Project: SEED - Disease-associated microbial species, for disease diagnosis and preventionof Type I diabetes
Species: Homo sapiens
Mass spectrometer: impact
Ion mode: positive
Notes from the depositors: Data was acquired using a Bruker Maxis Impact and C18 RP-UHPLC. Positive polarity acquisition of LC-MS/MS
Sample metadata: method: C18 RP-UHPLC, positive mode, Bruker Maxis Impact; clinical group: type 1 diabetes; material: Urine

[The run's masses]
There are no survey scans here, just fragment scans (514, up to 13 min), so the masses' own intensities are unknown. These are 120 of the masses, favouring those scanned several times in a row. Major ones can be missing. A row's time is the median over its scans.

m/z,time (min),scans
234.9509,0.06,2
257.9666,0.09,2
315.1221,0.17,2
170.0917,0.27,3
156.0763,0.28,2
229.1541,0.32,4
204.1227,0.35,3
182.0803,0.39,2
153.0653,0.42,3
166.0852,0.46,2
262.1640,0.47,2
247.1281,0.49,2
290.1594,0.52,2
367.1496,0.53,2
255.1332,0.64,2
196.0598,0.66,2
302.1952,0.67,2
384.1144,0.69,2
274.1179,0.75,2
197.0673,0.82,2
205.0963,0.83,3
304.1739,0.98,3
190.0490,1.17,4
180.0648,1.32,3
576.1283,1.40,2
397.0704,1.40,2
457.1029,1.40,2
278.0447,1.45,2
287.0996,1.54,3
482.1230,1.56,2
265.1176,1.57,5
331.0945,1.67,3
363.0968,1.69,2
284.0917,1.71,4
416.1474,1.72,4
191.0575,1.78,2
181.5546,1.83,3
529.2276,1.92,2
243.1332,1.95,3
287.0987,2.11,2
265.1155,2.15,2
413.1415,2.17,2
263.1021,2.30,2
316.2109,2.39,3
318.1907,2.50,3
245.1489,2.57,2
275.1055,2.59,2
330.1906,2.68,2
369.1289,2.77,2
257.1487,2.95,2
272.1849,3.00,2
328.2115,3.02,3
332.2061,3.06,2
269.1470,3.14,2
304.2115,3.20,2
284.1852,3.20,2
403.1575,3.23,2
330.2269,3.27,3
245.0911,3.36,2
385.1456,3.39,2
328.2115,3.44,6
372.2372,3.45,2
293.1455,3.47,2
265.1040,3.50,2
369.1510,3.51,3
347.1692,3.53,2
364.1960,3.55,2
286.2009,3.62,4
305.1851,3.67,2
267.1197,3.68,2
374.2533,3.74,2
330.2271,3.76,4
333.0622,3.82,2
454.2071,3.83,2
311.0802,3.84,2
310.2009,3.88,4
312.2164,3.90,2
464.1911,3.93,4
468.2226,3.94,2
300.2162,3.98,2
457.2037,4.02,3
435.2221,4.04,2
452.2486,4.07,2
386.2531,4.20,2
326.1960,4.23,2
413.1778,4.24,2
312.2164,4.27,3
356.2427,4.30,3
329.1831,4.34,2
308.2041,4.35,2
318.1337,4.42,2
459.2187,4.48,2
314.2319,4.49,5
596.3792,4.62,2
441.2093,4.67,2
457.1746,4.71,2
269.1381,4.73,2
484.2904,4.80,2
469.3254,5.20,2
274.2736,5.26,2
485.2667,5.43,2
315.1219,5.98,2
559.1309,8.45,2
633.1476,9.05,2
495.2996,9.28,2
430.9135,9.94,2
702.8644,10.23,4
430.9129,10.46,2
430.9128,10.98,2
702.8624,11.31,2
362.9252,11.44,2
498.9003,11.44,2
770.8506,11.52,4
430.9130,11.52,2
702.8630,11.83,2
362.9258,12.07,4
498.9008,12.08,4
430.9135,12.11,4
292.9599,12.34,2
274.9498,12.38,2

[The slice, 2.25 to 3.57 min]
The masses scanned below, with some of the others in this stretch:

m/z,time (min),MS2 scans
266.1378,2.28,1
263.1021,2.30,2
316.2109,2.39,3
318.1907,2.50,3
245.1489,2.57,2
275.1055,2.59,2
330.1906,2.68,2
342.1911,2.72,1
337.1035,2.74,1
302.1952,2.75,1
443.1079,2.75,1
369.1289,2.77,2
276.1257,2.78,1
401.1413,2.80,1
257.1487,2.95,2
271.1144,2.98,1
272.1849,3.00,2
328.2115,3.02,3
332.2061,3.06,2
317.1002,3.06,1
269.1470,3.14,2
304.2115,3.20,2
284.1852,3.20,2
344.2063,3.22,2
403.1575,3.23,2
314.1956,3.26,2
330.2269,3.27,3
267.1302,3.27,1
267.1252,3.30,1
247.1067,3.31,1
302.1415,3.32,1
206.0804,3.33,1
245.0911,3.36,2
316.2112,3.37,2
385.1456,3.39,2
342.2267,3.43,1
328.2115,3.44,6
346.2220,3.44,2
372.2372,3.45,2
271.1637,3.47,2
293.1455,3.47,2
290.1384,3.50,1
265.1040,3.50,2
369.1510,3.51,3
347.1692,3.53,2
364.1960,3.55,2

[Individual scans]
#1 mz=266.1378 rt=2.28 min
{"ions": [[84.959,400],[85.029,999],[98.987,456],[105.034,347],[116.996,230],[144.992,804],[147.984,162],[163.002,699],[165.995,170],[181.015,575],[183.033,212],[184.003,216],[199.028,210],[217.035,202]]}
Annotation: Ion formula probably C14H20NO4+. Some main peaks are unassigned, so the spectrum may be mixed.

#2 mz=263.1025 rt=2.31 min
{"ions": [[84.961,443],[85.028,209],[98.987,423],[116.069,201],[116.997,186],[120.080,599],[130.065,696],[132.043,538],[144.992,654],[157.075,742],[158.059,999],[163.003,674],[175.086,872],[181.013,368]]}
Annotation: Likely formula C13H14N2O4 ([M+H]+, ion C13H15N2O4+).
Peaks: 85.028 C4H5O2+ (loss of C9H10N2O2) | 116.069 C5H10NO2+ (loss of C8H5NO2) | 120.080 C8H10N+ (loss of C5H5NO4) | 130.065 C9H8N+ (loss of C4H7NO4) | 132.043 C8H6NO+ (loss of C5H9NO3) | 157.075 C10H9N2+ (loss of C3H6O4) | 158.059 C10H8NO+ (loss of C3H7NO3) | 175.086 C10H11N2O+ (loss of C3H4O3)

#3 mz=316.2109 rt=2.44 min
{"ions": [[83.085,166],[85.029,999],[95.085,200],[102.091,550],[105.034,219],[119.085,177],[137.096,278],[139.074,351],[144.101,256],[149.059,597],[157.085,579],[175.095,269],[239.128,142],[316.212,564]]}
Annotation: Level 3: CAR 9:1;O | C16H29NO5 | [M+H]+.
Peaks: 83.085 C6H11+ | 85.029 C4H5O2+ | 95.085 C7H11+ | 102.091 C5H12NO+ | 105.034 C7H5O+ | 119.085 C9H11+ | 137.096 C9H13O+ (loss of C7H17NO4) | 144.101 C7H14NO2+ (loss of C9H16O3) | 149.059 C9H9O2+ | 157.085 C8H13O3+ (loss of C8H17NO2) | 175.095 C8H15O4+ (loss of C8H15NO) | 239.128 C13H19O4+ | 316.212 C16H30NO5+ precursor

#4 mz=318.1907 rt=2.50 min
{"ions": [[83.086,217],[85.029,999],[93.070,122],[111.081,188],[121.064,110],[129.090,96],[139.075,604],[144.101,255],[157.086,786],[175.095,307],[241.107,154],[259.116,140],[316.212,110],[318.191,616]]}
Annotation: [M+H]+ of CAR 8:1;O2, C15H27NO6 (rule-based lipid annotation).
Peaks: 85.029 C4H5O2+ | 93.070 C7H9+ | 121.064 C8H9O+ | 139.075 C8H11O2+ (loss of C7H17NO4) | 144.101 C7H14NO2+ (loss of C8H14O4) | 157.086 C8H13O3+ (loss of C7H15NO3) | 175.095 C8H15O4+ (loss of C7H13NO2) | 241.107 C12H17O5+ | 259.116 C12H19O6+ (loss of C3H9N) | 318.191 C15H28NO6+ precursor

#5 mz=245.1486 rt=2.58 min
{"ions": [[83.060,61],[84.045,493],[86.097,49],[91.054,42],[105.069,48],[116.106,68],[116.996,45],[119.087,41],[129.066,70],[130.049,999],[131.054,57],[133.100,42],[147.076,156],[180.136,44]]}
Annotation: [M+H]+ of C11H20N2O4; a weak lead is hexanoylglutamine, CCCCCC(=O)NC(CCC(N)=O)C(=O)O or something close to it. Likely class: Carboxylic acids and derivatives. This scan alone may not settle the call.
Peaks: 83.060 C4H7N2+ (loss of C7H14O4) | 86.097 C5H12N+ (loss of C6H9NO4) | 91.054 C7H7+ | 105.069 C8H9+ | 116.106 C6H14NO+ (loss of C5H7NO3) | 129.066 C5H9N2O2+ (loss of C6H12O2) | 130.049 C5H8NO3+ (loss of C6H13NO) | 133.100 C10H13+ | 147.076 C5H11N2O3+ (loss of C6H10O)
Chance of each structure for C11H20N2O4 [M+H]+: hexanoylglutamine, CCCCCC(=O)NC(CCC(N)=O)C(=O)O, p=0.39 | isocaproylglutamine, CC(C)CCC(=O)NC(CCC(N)=O)C(=O)O, p=0.10 | none of these, p=0.51

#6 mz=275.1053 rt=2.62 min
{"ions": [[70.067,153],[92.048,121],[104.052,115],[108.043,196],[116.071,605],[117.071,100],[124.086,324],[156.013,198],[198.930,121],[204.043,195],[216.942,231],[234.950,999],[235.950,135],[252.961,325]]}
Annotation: Ion formula probably C11H19N2O4S+. This scan alone may not settle the call. Some main peaks are unassigned, so the spectrum may be mixed.

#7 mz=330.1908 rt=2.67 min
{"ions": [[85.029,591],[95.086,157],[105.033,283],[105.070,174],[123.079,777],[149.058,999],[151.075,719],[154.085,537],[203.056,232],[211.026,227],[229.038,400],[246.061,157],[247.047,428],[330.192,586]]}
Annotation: acylcarnitine; CAR 9:2;O2; C16H27NO6; [M+H]+.
Peaks: 105.033 C7H5O+ | 105.070 C8H9+ | 123.079 C8H11O+ | 149.058 C9H9O2+ | 151.075 C9H11O2+ (loss of C7H17NO4) | 154.085 C8H12NO2+ (loss of C8H16O4) | 330.192 C16H28NO6+ precursor

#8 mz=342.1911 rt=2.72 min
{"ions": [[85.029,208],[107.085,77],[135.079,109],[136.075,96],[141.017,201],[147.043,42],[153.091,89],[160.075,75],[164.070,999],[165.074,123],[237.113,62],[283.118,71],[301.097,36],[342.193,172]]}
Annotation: Ion formula probably C17H28NO6+.
Peaks: 85.029 C4H5O2+ | 107.085 C8H11+ | 135.079 C9H11O+ | 136.075 C8H10NO+ | 141.017 C6H5O4+ | 147.043 C9H7O2+ | 153.091 C9H13O2+ (loss of C8H15NO4) | 160.075 C10H10NO+ | 164.070 C9H10NO2+ (loss of C8H18O4) | 283.118 C14H19O6+ (loss of C3H9N) | 342.193 C17H28NO6+ precursor

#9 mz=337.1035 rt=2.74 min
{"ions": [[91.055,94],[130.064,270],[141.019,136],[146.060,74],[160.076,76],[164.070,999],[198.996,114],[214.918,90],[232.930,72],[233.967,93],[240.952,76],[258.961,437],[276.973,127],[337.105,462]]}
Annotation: Ion formula C18H18NaO5+; adduct and structure open. This ion alone may not settle the call. Some main peaks are unassigned, so the spectrum may be mixed.

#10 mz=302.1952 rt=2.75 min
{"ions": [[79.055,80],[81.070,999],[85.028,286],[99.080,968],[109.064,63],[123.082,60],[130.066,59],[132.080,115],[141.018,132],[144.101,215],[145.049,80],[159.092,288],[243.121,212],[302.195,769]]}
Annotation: Likely formula C15H27NO5 ([M+H]+, ion C15H28NO5+).
Peaks: 81.070 C6H9+ | 85.028 C4H5O2+ | 99.080 C6H11O+ | 109.064 C7H9O+ (loss of C8H19NO4) | 130.066 C9H8N+ | 132.080 C9H10N+ | 141.018 C6H5O4+ | 144.101 C7H14NO2+ (loss of C8H14O3) | 145.049 C6H9O4+ (loss of C9H19NO) | 243.121 C12H19O5+ (loss of C3H9N) | 302.195 C15H28NO5+ precursor
Chance of each structure for C15H27NO5 [M+H]+: CC1CCCC(CC(=O)OC(CC(=O)[O-])C[N+](C)(C)C)O1 (in silico), p=0.12 | CCC1CCC(CC(=O)OC(CC(=O)[O-])C[N+](C)(C)C)O1 (in silico), p=0.03 | none of these, p=0.85

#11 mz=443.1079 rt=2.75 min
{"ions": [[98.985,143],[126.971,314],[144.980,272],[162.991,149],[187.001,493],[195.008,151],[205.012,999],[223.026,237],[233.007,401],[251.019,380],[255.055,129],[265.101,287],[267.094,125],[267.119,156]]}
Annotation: Formula candidates: C13H25N4O9P2+, score 0.12. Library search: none.

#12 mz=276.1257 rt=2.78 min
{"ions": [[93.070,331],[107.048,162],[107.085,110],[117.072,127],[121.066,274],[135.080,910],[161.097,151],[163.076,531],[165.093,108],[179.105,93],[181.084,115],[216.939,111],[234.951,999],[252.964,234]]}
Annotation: Fragments with one fitting formula: 107.085 C8H11+, 93.070 C7H9+. Formula: undetermined. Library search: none.

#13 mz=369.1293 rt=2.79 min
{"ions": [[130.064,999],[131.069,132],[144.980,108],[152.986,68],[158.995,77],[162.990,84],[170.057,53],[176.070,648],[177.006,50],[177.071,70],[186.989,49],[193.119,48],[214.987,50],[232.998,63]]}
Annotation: Ion formula probably C16H21N2O8+. This scan alone may not settle the call.
Peaks: 130.064 C9H8N+ | 176.070 C10H10NO2+ (loss of C6H11NO6)
Chance of each structure for C16H17NO8 [M+NH4]+: Indolylacetylglucuronide, O=C(Cc1c[nH]c2ccccc12)OC1OC(C(=O)O)C(O)C(O)C1O, p=0.08 | O=C(O)Cc1cn(C2OC(C(=O)O)C(O)C(O)C2O)c2ccccc12 (in silico), p=0.03 | none of these, p=0.89

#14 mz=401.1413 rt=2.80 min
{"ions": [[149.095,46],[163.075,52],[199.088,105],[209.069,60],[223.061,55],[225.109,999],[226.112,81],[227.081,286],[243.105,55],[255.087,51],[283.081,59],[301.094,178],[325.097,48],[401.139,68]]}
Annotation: Likely formula C16H26O10 ([M+Na]+, ion C16H26NaO10+). This ion alone may not settle the call.
Peaks: 149.095 C10H13O+ | 163.075 C10H11O2+ | 225.109 C10H18NaO4+ (loss of C6H8O6) | 243.105 C8H19O8+ (loss of C8H7NaO2) | 255.087 C12H15O6+ | 283.081 C13H15O7+ | 401.139 C16H26NaO10+ precursor

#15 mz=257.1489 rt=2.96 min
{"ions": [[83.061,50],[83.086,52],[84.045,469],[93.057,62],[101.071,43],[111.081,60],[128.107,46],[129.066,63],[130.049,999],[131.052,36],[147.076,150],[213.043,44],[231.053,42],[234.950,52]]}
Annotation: Likely formula C12H20N2O4 ([M+H]+, ion C12H21N2O4+). Likely class: Carboxylic acids and derivatives.
Peaks: 83.086 C6H11+ (loss of C6H10N2O4) | 84.045 C4H6NO+ (loss of C8H15NO3) | 101.071 C4H9N2O+ (loss of C8H12O3) | 111.081 C7H11O+ (loss of C5H10N2O3) | 128.107 C7H14NO+ (loss of C5H7NO3) | 129.066 C5H9N2O2+ (loss of C7H12O2) | 130.049 C5H8NO3+ (loss of C7H13NO) | 147.076 C5H11N2O3+ (loss of C7H10O)
Chance of each structure for C12H20N2O4 [M+H]+: N(2)-[(2E)-3-methylhex-2-enoyl]-glutamine, CCCC(C)=CC(=O)NC(CCC(N)=O)C(=O)O, p=0.15 | 5-amino-2-(hept-2-enoylamino)-5-oxopentanoic acid, CCCCC=CC(=O)NC(CCC(N)=O)C(=O)O (in silico), p=0.14 | none of these, p=0.71

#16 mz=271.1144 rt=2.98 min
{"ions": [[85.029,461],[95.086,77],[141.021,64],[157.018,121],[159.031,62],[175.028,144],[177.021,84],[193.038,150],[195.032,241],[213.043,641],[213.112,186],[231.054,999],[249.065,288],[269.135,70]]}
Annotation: Fragments with one fitting formula: 95.086 C7H11+, 85.029 C4H5O2+. Formula: undetermined. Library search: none.

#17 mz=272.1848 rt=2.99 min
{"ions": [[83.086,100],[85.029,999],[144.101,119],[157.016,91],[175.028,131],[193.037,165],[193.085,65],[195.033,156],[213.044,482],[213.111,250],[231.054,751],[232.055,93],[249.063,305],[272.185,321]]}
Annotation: Level 3: CAR 7:1 | C14H25NO4 | [M+H]+.
Peaks: 83.086 C6H11+ (loss of C8H15NO4) | 85.029 C4H5O2+ (loss of C10H21NO2) | 144.101 C7H14NO2+ (loss of C7H12O2) | 213.111 C11H17O4+ (loss of C3H9N) | 272.185 C14H26NO4+ precursor

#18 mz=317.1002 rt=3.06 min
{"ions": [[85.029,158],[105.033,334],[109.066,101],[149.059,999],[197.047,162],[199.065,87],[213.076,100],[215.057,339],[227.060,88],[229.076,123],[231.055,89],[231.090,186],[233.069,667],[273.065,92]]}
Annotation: Probably not a sample metabolite as such: calcium adduct ion, CaC12H20N3O3Na+.

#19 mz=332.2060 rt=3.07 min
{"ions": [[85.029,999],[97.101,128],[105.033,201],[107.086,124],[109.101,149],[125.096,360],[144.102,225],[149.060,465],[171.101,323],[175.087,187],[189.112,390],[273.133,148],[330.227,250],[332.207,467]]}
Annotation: Lipid: CAR 9:1;O2 (C16H29NO6, [M+H]+). The places of the oxygens and of any double bond are not determined.
Peaks: 97.101 C7H13+ | 105.033 C7H5O+ | 107.086 C8H11+ | 109.101 C8H13+ | 125.096 C8H13O+ | 144.102 C7H14NO2+ (loss of C9H16O4) | 149.060 C9H9O2+ | 171.101 C9H15O3+ (loss of C7H15NO3) | 189.112 C9H17O4+ (loss of C7H13NO2) | 273.133 C13H21O6+ (loss of C3H9N) | 332.207 C16H30NO6+ precursor

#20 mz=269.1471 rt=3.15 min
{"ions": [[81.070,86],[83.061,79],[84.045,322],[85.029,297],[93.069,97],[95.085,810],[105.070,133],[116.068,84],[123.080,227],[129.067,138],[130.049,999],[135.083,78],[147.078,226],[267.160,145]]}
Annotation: Ion formula probably C13H21N2O4+. This scan alone may not settle the call.
Peaks: 81.070 C6H9+ (loss of C7H12N2O4) | 83.061 C4H7N2+ (loss of C9H14O4) | 84.045 C4H6NO+ (loss of C9H15NO3) | 85.029 C4H5O2+ (loss of C9H16N2O2) | 93.069 C7H9+ (loss of C6H12N2O4) | 95.085 C7H11+ (loss of C6H10N2O4) | 105.070 C8H9+ (loss of C5H12N2O4) | 123.080 C8H11O+ (loss of C5H10N2O3) | 130.049 C5H8NO3+ (loss of C8H13NO)

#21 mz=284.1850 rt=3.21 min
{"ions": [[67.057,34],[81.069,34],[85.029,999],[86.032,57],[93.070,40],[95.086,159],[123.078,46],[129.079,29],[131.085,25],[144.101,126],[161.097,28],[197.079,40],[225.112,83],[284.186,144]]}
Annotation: acylcarnitine; CAR 8:2; C15H25NO4; [M+H]+. Double-bond position and branching are not determined.
Peaks: 85.029 C4H5O2+ (loss of C11H21NO2) | 93.070 C7H9+ (loss of C8H17NO4) | 95.086 C7H11+ (loss of C8H15NO4) | 144.101 C7H14NO2+ (loss of C8H12O2) | 225.112 C12H17O4+ (loss of C3H9N) | 284.186 C15H26NO4+ precursor

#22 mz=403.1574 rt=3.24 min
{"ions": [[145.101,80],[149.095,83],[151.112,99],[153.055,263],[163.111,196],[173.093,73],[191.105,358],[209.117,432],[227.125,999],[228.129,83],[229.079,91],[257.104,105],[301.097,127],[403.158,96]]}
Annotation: Ion formula probably C16H28NaO10+. This scan alone may not settle the call.
Peaks: 145.101 C11H13+ | 149.095 C10H13O+ | 153.055 C8H9O3+ | 163.111 C11H15O+ | 173.093 C10H14NaO+ | 191.105 C12H15O2+ | 209.117 C12H17O3+ | 227.125 C10H20NaO4+ (loss of C6H8O6) | 403.158 C16H28NaO10+ precursor

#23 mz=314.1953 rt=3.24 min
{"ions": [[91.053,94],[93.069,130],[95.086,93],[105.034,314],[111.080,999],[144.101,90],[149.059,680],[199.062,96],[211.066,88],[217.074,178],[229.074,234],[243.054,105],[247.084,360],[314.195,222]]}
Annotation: Ion formula probably C16H28NO5+. This ion alone may not settle the call.
Peaks: 91.053 C7H7+ | 93.069 C7H9+ | 105.034 C7H5O+ | 111.080 C7H11O+ | 144.101 C7H14NO2+ (loss of C9H14O3) | 149.059 C9H9O2+ | 314.195 C16H28NO5+ precursor

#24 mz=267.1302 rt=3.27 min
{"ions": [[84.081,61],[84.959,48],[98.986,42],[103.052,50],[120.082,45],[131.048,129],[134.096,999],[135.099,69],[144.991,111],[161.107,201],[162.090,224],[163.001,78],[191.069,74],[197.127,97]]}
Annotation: Fragments with one fitting formula: 84.081 C5H10N+. Formula: undetermined. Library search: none.

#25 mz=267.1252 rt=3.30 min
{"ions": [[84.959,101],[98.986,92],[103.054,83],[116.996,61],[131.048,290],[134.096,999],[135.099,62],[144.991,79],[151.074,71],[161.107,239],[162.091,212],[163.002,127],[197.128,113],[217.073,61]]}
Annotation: Fragments with one fitting formula: 161.107 C10H13N2+, 134.096 C9H12N+, 103.054 C8H7+. Formula candidates: C14H20ClN2O+, score 0.30. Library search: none.

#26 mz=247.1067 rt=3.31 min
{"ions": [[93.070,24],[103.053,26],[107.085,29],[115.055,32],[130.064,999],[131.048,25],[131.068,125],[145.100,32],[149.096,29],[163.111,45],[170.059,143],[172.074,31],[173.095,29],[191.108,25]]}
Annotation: Ion formula probably C13H15N2O3+.
Peaks: 130.064 C9H8N+ (loss of C4H7NO3) | 163.111 C11H15O+ (loss of C2N2O2) | 170.059 C11H8NO+ (loss of C2H7NO2)

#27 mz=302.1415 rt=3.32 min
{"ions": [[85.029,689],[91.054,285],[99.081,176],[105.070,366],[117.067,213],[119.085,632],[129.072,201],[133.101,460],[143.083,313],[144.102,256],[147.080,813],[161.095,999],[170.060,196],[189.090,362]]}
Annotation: Ion formula probably C14H24NO4S+.
Peaks: 85.029 C4H5O2+ | 91.054 C7H7+ | 99.081 C6H11O+ | 105.070 C8H9+ (loss of C6H15NO4S) | 119.085 C9H11+ (loss of C5H13NO4S) | 129.072 C7H13S+ (loss of C7H11NO4) | 133.101 C10H13+ (loss of C4H11NO4S) | 147.080 C10H11O+ | 161.095 C11H13O+ | 170.060 C11H8NO+ | 189.090 C12H13O2+

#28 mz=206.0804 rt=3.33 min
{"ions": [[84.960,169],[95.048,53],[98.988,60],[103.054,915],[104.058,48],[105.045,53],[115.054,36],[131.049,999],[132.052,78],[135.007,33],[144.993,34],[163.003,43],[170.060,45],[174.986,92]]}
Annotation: Ion formula C11H12NO3+; adduct and structure open. This scan alone may not settle the call.
Peaks: 95.048 C6H7O+ (loss of C5H5NO2) | 103.054 C8H7+ (loss of C3H5NO3) | 131.049 C9H7O+ (loss of C2H5NO2) | 170.060 C11H8NO+ (loss of 2 H2O)

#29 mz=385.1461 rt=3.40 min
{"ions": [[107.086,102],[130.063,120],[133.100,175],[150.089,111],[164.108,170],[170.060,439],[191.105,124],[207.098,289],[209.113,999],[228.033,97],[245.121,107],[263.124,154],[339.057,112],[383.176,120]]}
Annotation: Ion formula probably C16H26NaO9+.
Peaks: 107.086 C8H11+ | 133.100 C10H13+ | 191.105 C12H15O2+ | 207.098 C10H16NaO3+ (loss of C6H10O6) | 209.113 C10H18NaO3+ (loss of C6H8O6) | 263.124 C13H20NaO4+ (loss of C3H6O5)

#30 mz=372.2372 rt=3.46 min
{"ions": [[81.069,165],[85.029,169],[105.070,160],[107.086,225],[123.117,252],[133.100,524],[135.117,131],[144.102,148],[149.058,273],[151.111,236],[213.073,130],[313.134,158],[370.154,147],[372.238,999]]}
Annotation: Ion formula probably C19H34NO6+.

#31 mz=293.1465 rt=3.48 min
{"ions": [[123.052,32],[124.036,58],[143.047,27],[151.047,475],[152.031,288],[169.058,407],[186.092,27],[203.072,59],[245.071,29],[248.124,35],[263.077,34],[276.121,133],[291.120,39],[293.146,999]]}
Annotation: Tentatively the lipid FA 8:1 amide of glutamine (C13H22N2O4, [M+Na]+).
Peaks: 123.052 C4H8N2NaO+ (loss of C9H14O3) | 124.036 C4H7NNaO2+ (loss of C9H15NO2) | 143.047 C8H8NaO+ (loss of C5H14N2O3) | 151.047 C5H8N2NaO2+ (loss of C8H14O2) | 152.031 C5H7NNaO3+ (loss of C8H15NO) | 169.058 C5H10N2NaO3+ (loss of C8H12O) | 248.124 C12H19NNaO3+ (loss of CH3NO) | 276.121 C13H19NNaO4+ (loss of NH3) | 293.146 C13H22N2NaO4+ precursor

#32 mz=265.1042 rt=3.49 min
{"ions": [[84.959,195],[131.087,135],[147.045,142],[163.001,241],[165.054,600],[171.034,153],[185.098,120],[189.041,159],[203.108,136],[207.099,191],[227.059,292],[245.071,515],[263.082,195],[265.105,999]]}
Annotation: Ion formula probably C12H18NaO5+. This scan alone may not settle the call.

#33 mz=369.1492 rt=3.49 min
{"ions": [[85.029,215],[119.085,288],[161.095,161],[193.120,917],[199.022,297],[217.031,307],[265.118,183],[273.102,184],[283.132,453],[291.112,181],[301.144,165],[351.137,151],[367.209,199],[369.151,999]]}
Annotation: Ion formula probably C16H26NaO8+.
Peaks: 85.029 C4H5O2+ | 119.085 C9H11+ | 161.095 C11H13O+ | 193.120 C10H18NaO2+ (loss of C6H8O6) | 199.022 C6H8NaO6+ (loss of C10H18O2) | 217.031 C6H10NaO7+ (loss of C10H16O) | 369.151 C16H26NaO8+ precursor

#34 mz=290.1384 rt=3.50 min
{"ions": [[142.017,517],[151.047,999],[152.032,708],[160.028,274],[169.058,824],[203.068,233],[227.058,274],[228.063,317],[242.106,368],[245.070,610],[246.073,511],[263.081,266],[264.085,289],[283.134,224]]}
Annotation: Formula: undetermined. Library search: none.

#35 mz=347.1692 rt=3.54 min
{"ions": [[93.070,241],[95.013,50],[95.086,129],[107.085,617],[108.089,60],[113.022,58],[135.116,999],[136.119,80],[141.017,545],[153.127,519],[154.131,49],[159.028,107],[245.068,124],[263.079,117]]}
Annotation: Likely formula C16H26O8 ([M+H]+, ion C16H27O8+).
Peaks: 93.070 C7H9+ | 95.013 C5H3O2+ | 95.086 C7H11+ | 107.085 C8H11+ | 113.022 C5H5O3+ | 135.116 C10H15+ | 141.017 C6H5O4+ | 153.127 C10H17O+ (loss of C6H10O7) | 159.028 C6H7O5+ (loss of C10H20O3)

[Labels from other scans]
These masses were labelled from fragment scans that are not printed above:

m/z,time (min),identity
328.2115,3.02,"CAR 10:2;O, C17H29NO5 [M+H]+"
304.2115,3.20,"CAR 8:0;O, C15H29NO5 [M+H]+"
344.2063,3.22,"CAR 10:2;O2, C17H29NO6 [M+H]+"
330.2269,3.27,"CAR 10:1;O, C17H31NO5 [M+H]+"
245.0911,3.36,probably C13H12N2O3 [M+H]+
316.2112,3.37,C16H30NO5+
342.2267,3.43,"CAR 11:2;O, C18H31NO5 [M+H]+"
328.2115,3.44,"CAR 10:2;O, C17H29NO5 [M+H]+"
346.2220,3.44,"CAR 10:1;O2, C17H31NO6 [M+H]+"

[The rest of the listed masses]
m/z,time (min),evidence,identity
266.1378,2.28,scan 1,tentatively C14H20NO4+ (the spectrum may be mixed)
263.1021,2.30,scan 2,probably C13H14N2O4 [M+H]+
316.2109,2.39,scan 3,"CAR 9:1;O, C16H29NO5 [M+H]+"
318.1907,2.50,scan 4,"CAR 8:1;O2, C15H27NO6 [M+H]+"
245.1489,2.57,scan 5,"tentatively hexanoylglutamine or an isomer, C11H20N2O4 [M+H]+"
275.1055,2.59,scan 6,tentatively C11H19N2O4S+ (the spectrum may be mixed)
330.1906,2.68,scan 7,"CAR 9:2;O2, C16H27NO6 [M+H]+"
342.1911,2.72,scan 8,tentatively C17H28NO6+
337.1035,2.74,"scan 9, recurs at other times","probably C18H18NaO5+ (the spectrum may be mixed) (perhaps background, or a peak's tail)"
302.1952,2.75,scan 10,probably C15H27NO5 [M+H]+
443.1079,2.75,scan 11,unlabelled
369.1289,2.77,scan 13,tentatively C16H21N2O8+
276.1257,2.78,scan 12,unlabelled
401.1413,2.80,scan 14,probably C16H26O10 [M+Na]+
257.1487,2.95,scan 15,probably C12H20N2O4 [M+H]+
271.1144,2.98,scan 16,unlabelled
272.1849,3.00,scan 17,"CAR 7:1, C14H25NO4 [M+H]+"
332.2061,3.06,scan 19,"CAR 9:1;O2, C16H29NO6 [M+H]+"
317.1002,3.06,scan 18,probably a calcium adduct ion
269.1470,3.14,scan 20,tentatively C13H21N2O4+
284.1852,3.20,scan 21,"CAR 8:2, C15H25NO4 [M+H]+"
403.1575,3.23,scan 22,tentatively C16H28NaO10+
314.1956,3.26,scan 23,tentatively C16H28NO5+
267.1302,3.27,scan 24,unlabelled
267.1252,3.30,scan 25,unlabelled
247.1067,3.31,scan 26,tentatively C13H15N2O3+
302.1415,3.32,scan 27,tentatively C14H24NO4S+
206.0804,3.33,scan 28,probably C11H12NO3+
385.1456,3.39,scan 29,tentatively C16H26NaO9+
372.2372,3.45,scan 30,tentatively C19H34NO6+
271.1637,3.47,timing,probably [M+H]+ of the molecule that gives 293.1455 (tentatively FA 8:1 amide of glutamine)
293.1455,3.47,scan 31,"tentatively FA 8:1 amide of glutamine, C13H22N2O4 [M+Na]+"
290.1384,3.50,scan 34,unlabelled
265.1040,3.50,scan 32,tentatively C12H18NaO5+
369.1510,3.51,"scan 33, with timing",probably [M+Na]+ of the molecule that gives 347.1692 (C16H26O8)
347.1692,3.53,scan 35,probably C16H26O8 [M+H]+
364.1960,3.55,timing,probably [M+NH4]+ of the molecule that gives 347.1692 (C16H26O8)

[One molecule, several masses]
- At 3.47 min, 2 masses probably come from one molecule, tentatively FA 8:1 amide of glutamine (C13H22N2O4): 293.1455 [M+Na]+ and 271.1637 [M+H]+.
- At 3.53 min, 3 masses probably come from one molecule, C16H26O8: 347.1692 [M+H]+, 369.1510 [M+Na]+ and 364.1960 [M+NH4]+.